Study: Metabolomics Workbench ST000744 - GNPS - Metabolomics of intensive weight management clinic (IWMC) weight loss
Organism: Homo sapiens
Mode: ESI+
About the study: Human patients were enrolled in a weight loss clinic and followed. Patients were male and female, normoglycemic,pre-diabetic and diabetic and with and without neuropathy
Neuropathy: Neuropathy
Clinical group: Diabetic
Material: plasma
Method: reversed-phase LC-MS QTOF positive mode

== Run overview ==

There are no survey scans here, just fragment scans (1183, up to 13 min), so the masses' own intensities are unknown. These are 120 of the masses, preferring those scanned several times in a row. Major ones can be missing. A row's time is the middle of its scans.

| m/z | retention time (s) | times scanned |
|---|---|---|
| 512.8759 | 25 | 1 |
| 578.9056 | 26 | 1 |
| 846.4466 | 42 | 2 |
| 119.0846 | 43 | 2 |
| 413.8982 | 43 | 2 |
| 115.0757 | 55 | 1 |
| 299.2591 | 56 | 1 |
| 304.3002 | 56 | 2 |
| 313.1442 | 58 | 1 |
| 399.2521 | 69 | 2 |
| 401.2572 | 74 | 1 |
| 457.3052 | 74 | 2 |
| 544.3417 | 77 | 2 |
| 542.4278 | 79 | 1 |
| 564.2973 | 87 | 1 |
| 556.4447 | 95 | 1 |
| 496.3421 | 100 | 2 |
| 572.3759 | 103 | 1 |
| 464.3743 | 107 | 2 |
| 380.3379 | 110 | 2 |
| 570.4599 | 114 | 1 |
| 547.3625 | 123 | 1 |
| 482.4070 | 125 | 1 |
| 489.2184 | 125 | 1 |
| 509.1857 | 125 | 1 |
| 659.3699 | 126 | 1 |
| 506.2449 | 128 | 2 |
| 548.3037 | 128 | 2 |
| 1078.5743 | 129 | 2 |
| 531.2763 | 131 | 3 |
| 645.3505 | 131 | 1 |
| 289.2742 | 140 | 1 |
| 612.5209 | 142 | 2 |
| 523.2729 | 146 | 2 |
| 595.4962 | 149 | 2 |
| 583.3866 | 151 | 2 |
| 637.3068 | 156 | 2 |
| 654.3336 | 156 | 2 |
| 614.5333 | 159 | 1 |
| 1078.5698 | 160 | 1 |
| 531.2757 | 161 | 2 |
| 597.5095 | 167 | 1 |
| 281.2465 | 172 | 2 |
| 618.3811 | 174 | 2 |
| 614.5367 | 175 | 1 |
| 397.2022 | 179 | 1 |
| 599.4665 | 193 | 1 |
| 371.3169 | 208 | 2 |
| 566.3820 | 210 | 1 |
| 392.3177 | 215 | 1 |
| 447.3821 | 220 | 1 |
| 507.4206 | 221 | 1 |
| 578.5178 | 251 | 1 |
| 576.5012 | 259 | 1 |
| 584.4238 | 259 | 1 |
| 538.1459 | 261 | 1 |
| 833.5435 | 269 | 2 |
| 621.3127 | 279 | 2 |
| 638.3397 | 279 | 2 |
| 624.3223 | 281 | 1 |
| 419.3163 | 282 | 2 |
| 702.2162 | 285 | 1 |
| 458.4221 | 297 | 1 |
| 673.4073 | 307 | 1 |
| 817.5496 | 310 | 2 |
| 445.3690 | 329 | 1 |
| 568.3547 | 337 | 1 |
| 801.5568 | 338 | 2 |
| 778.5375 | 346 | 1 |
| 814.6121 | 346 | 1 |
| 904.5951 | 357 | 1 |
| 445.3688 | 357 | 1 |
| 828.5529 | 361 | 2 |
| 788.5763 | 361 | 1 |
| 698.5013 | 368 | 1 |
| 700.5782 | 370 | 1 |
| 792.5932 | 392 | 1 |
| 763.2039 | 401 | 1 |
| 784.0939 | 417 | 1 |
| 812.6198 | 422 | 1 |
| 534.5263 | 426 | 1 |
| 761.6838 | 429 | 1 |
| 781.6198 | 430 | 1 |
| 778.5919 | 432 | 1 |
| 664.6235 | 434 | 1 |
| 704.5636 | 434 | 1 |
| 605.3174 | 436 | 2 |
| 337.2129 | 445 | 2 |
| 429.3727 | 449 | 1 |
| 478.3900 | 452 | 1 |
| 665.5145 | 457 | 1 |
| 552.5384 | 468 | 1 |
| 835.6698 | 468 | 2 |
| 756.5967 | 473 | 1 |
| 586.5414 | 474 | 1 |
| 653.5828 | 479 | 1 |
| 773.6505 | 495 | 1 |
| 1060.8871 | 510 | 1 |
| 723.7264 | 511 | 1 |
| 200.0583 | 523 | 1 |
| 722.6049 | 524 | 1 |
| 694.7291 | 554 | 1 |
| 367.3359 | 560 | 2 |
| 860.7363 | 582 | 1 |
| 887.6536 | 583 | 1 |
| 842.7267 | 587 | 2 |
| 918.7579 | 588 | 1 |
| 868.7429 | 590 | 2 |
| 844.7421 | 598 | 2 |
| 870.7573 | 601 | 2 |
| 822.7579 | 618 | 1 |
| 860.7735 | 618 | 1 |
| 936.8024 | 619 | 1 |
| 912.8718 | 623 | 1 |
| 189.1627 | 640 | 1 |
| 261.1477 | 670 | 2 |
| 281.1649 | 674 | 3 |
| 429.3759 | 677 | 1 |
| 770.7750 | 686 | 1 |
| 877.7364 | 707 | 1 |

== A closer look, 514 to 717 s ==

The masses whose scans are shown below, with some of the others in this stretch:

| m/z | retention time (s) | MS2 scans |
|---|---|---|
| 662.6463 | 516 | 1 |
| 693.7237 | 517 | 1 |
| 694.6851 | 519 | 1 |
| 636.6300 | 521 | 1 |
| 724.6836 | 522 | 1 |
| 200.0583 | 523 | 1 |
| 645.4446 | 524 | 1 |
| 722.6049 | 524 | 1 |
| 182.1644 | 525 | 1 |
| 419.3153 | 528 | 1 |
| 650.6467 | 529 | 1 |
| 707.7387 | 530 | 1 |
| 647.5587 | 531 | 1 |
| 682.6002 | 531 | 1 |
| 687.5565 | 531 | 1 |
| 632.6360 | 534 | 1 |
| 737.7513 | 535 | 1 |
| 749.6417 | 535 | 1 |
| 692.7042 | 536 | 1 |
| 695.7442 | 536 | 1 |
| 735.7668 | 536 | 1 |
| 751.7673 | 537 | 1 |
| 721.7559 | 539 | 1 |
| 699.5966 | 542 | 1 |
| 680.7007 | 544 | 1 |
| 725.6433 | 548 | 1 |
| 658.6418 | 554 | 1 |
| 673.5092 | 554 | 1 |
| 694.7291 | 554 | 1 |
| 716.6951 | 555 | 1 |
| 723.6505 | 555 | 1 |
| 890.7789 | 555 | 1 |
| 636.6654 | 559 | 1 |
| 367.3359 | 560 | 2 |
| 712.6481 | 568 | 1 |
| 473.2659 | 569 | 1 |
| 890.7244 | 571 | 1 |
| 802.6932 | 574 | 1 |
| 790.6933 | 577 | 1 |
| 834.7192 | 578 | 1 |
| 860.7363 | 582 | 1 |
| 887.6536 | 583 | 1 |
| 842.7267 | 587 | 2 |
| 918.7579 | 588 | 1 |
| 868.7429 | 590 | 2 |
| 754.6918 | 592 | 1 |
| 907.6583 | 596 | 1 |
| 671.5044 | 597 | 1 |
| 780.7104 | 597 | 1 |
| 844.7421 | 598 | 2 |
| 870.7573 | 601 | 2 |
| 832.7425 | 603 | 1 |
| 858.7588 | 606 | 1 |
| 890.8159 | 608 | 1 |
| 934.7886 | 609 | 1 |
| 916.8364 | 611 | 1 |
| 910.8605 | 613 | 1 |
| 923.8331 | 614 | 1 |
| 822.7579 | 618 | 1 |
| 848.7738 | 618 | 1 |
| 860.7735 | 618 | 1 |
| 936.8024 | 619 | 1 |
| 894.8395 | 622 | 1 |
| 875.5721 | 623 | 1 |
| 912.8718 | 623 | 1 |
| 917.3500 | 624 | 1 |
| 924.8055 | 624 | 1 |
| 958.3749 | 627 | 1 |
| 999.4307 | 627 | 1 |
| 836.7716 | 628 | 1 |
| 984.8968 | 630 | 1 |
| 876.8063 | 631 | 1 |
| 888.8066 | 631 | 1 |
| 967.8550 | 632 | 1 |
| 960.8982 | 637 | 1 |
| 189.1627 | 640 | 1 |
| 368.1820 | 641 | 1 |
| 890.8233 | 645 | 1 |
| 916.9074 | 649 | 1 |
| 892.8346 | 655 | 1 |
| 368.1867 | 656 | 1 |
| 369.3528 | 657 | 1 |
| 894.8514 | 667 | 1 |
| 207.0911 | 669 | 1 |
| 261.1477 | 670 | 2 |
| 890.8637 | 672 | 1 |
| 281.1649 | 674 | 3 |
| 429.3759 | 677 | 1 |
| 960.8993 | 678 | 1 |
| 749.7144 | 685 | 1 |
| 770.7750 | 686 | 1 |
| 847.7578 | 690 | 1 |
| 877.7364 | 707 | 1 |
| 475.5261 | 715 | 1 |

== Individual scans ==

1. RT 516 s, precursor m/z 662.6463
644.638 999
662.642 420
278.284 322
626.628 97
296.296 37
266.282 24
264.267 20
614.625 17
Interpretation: A weak lead: Cer 43:2;O2, C43H83NO3, [M+H]+. (p = 0.59).
Peak formulas, by exact mass: 662.642: C43H84NO3+ precursor | 644.638: C43H82NO2+ loss of H2O | 278.284: C19H36N+

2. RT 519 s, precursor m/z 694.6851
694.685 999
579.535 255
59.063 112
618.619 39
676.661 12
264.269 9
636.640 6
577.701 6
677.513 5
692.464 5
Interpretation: Reads as inorganic or metal-containing ion. (p = 0.80)

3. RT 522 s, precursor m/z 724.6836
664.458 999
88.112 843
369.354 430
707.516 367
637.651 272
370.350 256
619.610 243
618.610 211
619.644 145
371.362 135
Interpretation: Tentative composition C45H90NO5+.

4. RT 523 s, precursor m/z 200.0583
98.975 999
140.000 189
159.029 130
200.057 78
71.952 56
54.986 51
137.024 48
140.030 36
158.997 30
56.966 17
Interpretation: Likely calcium adduct ion: CaC7H14NO3+. (p = 0.58)

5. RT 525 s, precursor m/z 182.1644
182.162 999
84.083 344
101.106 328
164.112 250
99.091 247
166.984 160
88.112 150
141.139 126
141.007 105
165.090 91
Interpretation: Tentative composition C10H20N3+. This spectrum alone may not be enough to confirm it.

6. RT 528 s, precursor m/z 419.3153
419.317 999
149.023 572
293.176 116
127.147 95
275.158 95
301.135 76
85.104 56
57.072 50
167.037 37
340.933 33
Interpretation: By mass alone: 127.147 C9H19+. Candidate ion formulas, none certain: C26H43O4+ 0.13.

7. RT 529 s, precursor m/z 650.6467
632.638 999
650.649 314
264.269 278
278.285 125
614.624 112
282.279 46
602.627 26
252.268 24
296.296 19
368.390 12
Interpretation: A weak lead: Cer 42:1;O2, C42H83NO3, [M+H]+.

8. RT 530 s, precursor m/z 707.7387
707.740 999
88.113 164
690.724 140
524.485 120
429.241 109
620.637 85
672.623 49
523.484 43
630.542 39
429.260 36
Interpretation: By mass alone: 88.113 C5H14N+.

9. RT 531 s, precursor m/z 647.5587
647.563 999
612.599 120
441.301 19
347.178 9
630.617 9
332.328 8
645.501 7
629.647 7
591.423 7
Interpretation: Tentative composition C39H76NaO5+. Another ion of the same compound would help confirm this.

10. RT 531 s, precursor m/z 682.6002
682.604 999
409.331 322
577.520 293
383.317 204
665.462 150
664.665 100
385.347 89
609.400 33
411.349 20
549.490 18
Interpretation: triacylglycerol; TG 38:1; C41H76O6; [M+NH4]+.
Peak formulas, by exact mass: 682.604: C41H80NO6+ precursor | 577.520: C37H69O4+ | 411.349: C25H47O4+ | 409.331: C25H45O4+ | 383.317: C23H43O4+

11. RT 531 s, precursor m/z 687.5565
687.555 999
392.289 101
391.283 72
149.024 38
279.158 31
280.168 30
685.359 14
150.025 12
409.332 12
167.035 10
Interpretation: Appears at about the same time as scan 10, and together they fit one molecule, C41H76O6, as [M+NH4]+ there and [M+Na]+ here. So this ion is probably C41H76NaO6+.
Peak formulas, by exact mass: 687.555: C41H76NaO6+ precursor | 409.332: C25H45O4+ | 280.168: C16H24O4+• | 167.035: C8H7O4+

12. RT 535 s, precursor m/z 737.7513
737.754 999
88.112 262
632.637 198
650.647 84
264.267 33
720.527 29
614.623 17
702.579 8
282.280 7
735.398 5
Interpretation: By mass alone: 88.112 C5H14N+. Candidate ion formulas, none certain: C47H97N2O3+ 0.36.

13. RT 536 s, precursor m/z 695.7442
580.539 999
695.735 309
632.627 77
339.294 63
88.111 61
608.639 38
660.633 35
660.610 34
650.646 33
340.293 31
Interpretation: Reads as inorganic or metal-containing ion. (p = 0.80)

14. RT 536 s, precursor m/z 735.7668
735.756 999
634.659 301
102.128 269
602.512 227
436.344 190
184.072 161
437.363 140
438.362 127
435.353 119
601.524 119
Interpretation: By mass alone: 102.128 C6H16N+.

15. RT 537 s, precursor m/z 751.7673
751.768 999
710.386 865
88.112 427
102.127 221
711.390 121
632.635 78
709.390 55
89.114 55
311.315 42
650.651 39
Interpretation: By mass alone: 102.127 C6H16N+, 88.112 C5H14N+.

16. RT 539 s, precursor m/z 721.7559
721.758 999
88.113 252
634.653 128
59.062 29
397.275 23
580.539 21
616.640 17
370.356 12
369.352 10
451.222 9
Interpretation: By mass alone: 88.113 C5H14N+. Candidate ion formulas, none certain: C47H97N2O2+ 0.32.

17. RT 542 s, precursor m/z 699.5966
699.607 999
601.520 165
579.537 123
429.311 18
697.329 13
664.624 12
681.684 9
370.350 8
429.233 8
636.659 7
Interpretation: Reads as inorganic or metal-containing ion. (p = 0.80)

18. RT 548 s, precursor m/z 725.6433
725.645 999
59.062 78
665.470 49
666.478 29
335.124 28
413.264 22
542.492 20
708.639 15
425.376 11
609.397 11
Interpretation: The ion is C43H85N2O6+. Another ion of the same compound would help confirm this.

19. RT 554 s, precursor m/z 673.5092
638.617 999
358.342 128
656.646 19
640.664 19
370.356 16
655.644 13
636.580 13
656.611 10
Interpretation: Reads as inorganic or metal-containing ion. (p = 0.80)

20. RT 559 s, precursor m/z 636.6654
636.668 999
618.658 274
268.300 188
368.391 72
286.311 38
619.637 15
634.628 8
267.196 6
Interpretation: The ion is C42H86NO2+. (p = 1.00).
Peak formulas, by exact mass: 636.668: C42H86NO2+ precursor | 619.637: C42H83O2+ loss of NH3 | 368.391: C24H50NO+ | 286.311: C18H40NO+ | 268.300: C18H38N+

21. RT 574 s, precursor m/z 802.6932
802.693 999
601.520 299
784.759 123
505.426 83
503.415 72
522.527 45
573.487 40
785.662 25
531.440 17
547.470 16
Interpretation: Tentative composition C50H92NO6+. (p = 0.88).
Peak formulas, by exact mass: 802.693: C50H92NO6+ precursor | 785.662: C50H89O6+ loss of NH3 | 601.520: C39H69O4+ | 573.487: C37H65O4+ | 547.470: C35H63O4+ | 531.440: C34H59O4+ | 522.527: C34H68NO2+ | 505.426: C32H57O4+

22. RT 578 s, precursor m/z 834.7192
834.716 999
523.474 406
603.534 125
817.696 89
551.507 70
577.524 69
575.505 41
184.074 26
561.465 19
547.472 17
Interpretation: Likely formula C51H92O7 ([M+NH4]+, ion C51H96NO7+). (p = 0.81).
Peak formulas, by exact mass: 834.716: C51H96NO7+ precursor | 817.696: C51H93O7+ loss of NH3 | 603.534: C39H71O4+ | 575.505: C37H67O4+ | 547.472: C35H63O4+ | 523.474: C33H63O4+

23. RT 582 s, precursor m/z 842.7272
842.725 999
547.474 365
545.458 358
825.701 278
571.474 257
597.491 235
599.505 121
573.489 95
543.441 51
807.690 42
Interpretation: triacylglycerol; TG 50:5; C53H92O6; [M+NH4]+.
Peak formulas, by exact mass: 842.725: C53H96NO6+ precursor | 825.701: C53H93O6+ loss of NH3 | 807.690: C53H91O5+ loss of H2O + NH3 | 599.505: C39H67O4+ | 597.491: C39H65O4+ | 573.489: C37H65O4+ | 571.474: C37H63O4+ | 547.474: C35H63O4+ | 545.458: C35H61O4+ | 543.441: C35H59O4+

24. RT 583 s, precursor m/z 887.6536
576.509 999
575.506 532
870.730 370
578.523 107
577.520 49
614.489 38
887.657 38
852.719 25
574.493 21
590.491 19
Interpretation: Tentative composition C55H92KO6+.
Peak formulas, by exact mass: 887.657: C55H92KO6+ precursor | 577.520: C37H69O4+ | 576.509: C37H68O4+• | 575.506: C37H67O4+

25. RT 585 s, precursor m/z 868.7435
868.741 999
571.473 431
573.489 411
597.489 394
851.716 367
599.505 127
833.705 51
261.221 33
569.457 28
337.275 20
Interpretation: triacylglycerol; TG 52:6; C55H94O6; [M+NH4]+.
Peak formulas, by exact mass: 868.741: C55H98NO6+ precursor | 851.716: C55H95O6+ loss of NH3 | 833.705: C55H93O5+ loss of H2O + NH3 | 599.505: C39H67O4+ | 597.489: C39H65O4+ | 573.489: C37H65O4+ | 571.473: C37H63O4+ | 569.457: C37H61O4+ | 337.275: C21H37O3+ | 261.221: C18H29O+

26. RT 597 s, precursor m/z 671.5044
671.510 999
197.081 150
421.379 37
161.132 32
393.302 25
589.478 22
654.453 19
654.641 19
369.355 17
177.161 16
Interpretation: By mass alone: 161.132 C12H17+.

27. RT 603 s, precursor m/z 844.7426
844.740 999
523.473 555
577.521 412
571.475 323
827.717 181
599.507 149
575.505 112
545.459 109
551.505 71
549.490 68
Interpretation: Lipid: TG 50:4 (C53H94O6, [M+NH4]+).
Peak formulas, by exact mass: 844.740: C53H98NO6+ precursor | 827.717: C53H95O6+ loss of NH3 | 599.507: C39H67O4+ | 577.521: C37H69O4+ | 575.505: C37H67O4+ | 571.475: C37H63O4+ | 549.490: C35H65O4+ | 545.459: C35H61O4+ | 523.473: C33H63O4+

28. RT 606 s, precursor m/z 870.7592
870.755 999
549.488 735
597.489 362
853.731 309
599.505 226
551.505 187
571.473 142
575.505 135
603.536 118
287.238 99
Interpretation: Level 3: TG 52:5 | C55H96O6 | [M+NH4]+.
Peak formulas, by exact mass: 870.755: C55H100NO6+ precursor | 853.731: C55H97O6+ loss of NH3 | 603.536: C39H71O4+ | 599.505: C39H67O4+ | 597.489: C39H65O4+ | 575.505: C37H67O4+ | 571.473: C37H63O4+ | 551.505: C35H67O4+ | 549.488: C35H65O4+ | 287.238: C20H31O+

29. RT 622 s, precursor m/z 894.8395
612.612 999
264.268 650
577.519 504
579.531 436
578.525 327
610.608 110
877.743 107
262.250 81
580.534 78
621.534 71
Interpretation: Tentative composition C56H110NO6+. What was isolated is the M+2 isotope of that ion. (p = 0.56)

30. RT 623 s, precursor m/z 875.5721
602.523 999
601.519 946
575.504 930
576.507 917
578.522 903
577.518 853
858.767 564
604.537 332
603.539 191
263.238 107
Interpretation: A weak lead: PI 37:3, C46H83O13P, [M+H]+. This spectrum alone may not be enough to confirm it. (p = 0.51).
Peak formulas, by exact mass: 602.523: C39H70O4+• | 601.519: C39H69O4+ | 577.518: C37H69O4+ | 576.507: C37H68O4+• | 575.504: C37H67O4+ | 263.238: C18H31O+

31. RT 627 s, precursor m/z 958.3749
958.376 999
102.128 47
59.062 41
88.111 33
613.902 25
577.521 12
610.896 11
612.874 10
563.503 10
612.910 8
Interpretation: By mass alone: 102.128 C6H16N+, 88.111 C5H14N+.

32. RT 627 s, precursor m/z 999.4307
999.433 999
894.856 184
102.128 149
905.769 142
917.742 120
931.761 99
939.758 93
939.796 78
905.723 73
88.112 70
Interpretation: By mass alone: 102.128 C6H16N+, 88.112 C5H14N+.

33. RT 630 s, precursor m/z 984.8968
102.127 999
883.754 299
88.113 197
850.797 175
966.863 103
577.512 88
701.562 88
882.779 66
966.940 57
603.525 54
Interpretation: Tentative composition C63H118NO6+. (p = 0.67).
Peak formulas, by exact mass: 966.863: C63H114O6+• | 850.797: C57H104NO3+

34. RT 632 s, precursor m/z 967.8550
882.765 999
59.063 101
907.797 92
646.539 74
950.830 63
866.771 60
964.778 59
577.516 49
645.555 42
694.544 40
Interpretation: Tentative composition C61H111N2O6+. Another ion of the same compound would help confirm this. (p = 0.75).
Peak formulas, by exact mass: 882.765: C60H100NO3+ | 866.771: C60H100NO2+ | 646.539: C40H72NO5+ | 645.555: C40H73N2O4+

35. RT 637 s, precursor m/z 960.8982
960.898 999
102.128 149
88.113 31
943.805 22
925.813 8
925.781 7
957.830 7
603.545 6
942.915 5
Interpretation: Tentative composition C61H118NO6+. (p = 0.83) Class: Glycerolipids.

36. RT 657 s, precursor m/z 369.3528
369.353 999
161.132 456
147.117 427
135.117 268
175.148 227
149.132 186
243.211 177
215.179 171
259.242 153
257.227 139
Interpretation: The ion is C27H45+. (p = 1.00). Class: Steroids and steroid derivatives.
Peak formulas, by exact mass: 369.353: C27H45+ precursor | 259.242: C19H31+ | 257.227: C19H29+ | 243.211: C18H27+ | 215.179: C16H23+ | 175.148: C13H19+ | 161.132: C12H17+ | 149.132: C11H17+ | 147.117: C11H15+ | 135.117: C10H15+

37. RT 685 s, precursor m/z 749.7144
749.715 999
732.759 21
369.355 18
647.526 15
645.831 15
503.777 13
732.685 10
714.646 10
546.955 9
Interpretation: Tentative composition C50H94NaO2+. Another ion of the same compound would help confirm this.

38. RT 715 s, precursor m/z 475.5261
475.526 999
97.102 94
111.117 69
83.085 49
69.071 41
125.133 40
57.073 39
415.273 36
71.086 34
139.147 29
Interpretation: By mass alone: 139.147 C10H19+, 125.133 C9H17+, 111.117 C8H15+, 97.102 C7H13+, 83.085 C6H11+, 71.086 C5H11+, 69.071 C5H9+.

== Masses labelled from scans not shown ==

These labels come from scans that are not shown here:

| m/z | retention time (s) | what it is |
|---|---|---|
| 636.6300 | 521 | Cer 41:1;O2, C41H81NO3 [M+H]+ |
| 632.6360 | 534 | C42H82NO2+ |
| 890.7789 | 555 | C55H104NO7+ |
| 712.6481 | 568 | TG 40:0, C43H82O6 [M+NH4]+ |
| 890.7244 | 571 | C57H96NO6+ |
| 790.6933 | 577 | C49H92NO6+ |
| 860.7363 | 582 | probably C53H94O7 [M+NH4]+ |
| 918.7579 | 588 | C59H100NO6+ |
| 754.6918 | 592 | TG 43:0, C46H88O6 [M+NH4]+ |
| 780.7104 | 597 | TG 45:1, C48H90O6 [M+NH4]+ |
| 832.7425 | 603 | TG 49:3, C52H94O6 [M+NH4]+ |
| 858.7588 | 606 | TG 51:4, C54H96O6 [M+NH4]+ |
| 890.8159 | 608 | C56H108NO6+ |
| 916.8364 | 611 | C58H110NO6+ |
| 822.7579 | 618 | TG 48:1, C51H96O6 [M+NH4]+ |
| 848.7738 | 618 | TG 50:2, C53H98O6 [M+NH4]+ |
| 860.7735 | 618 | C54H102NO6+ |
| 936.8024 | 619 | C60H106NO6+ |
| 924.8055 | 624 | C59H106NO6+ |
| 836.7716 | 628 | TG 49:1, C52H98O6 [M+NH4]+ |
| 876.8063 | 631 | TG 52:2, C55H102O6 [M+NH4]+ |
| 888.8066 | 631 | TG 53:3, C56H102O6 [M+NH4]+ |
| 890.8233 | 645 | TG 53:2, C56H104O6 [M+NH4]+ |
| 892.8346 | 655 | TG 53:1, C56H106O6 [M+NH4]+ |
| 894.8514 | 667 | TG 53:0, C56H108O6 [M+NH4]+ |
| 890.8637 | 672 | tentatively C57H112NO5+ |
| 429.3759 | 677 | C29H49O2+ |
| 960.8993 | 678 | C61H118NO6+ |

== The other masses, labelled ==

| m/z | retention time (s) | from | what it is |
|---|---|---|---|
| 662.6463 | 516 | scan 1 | tentatively Cer 43:2;O2, C43H83NO3 [M+H]+ |
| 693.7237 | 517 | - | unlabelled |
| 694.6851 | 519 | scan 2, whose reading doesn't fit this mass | unlabelled |
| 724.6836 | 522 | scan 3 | tentatively C45H90NO5+ |
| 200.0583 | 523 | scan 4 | probably a calcium adduct ion |
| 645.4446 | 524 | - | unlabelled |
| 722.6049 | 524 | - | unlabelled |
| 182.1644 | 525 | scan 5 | tentatively C10H20N3+ |
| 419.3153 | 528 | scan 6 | unlabelled |
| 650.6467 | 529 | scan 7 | tentatively Cer 42:1;O2, C42H83NO3 [M+H]+ |
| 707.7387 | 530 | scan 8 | unlabelled |
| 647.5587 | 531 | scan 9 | tentatively C39H76NaO5+ |
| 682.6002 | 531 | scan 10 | TG 38:1, C41H76O6 [M+NH4]+ |
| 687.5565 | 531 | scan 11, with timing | probably [M+Na]+ of the molecule that gives 682.6002 (TG 38:1) |
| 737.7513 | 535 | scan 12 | unlabelled |
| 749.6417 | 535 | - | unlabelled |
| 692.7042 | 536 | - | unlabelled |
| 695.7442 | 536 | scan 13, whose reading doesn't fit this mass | unlabelled |
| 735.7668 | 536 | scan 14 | unlabelled |
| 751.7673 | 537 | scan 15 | unlabelled |
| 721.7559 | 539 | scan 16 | unlabelled |
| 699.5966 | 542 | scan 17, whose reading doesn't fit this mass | unlabelled |
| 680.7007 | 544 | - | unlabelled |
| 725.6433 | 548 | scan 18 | probably C43H85N2O6+ |
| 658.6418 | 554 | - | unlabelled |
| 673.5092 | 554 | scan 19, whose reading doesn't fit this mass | unlabelled |
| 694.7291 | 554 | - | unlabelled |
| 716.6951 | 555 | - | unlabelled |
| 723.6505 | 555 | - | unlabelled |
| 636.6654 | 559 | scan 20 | C42H86NO2+ |
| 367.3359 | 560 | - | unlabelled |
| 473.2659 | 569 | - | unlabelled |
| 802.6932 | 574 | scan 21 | tentatively C50H92NO6+ |
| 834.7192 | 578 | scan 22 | probably C51H92O7 [M+NH4]+ |
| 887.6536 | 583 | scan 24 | tentatively C55H92KO6+ |
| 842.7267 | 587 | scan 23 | TG 50:5, C53H92O6 [M+NH4]+ |
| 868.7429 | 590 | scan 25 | TG 52:6, C55H94O6 [M+NH4]+ |
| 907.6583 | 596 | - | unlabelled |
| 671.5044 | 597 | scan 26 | unlabelled |
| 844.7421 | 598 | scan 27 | TG 50:4, C53H94O6 [M+NH4]+ |
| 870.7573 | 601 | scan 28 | TG 52:5, C55H96O6 [M+NH4]+ |
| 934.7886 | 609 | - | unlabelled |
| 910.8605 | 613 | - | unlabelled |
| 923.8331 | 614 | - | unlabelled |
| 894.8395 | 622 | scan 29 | perhaps an isotope peak of C56H110NO6+ |
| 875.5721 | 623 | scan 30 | tentatively PI 37:3, C46H83O13P [M+H]+ |
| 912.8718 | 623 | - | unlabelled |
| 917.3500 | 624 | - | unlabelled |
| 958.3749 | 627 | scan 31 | unlabelled |
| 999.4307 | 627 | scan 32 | unlabelled |
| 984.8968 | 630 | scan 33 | tentatively C63H118NO6+ |
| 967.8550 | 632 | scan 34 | tentatively C61H111N2O6+ |
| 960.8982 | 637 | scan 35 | tentatively C61H118NO6+ |
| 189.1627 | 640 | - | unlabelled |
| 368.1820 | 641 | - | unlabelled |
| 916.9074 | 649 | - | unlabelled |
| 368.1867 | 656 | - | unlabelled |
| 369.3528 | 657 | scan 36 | C27H45+ |
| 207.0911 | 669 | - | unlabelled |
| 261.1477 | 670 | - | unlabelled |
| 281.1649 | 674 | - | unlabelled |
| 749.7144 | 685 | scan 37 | tentatively C50H94NaO2+ |
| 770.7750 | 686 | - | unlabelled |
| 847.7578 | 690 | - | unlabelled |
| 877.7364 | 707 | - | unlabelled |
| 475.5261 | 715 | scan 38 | unlabelled |

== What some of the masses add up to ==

- At 531 s, 2 masses probably come from one molecule, TG 38:1 (C41H76O6): 682.6002 [M+NH4]+ and 687.5565 [M+Na]+.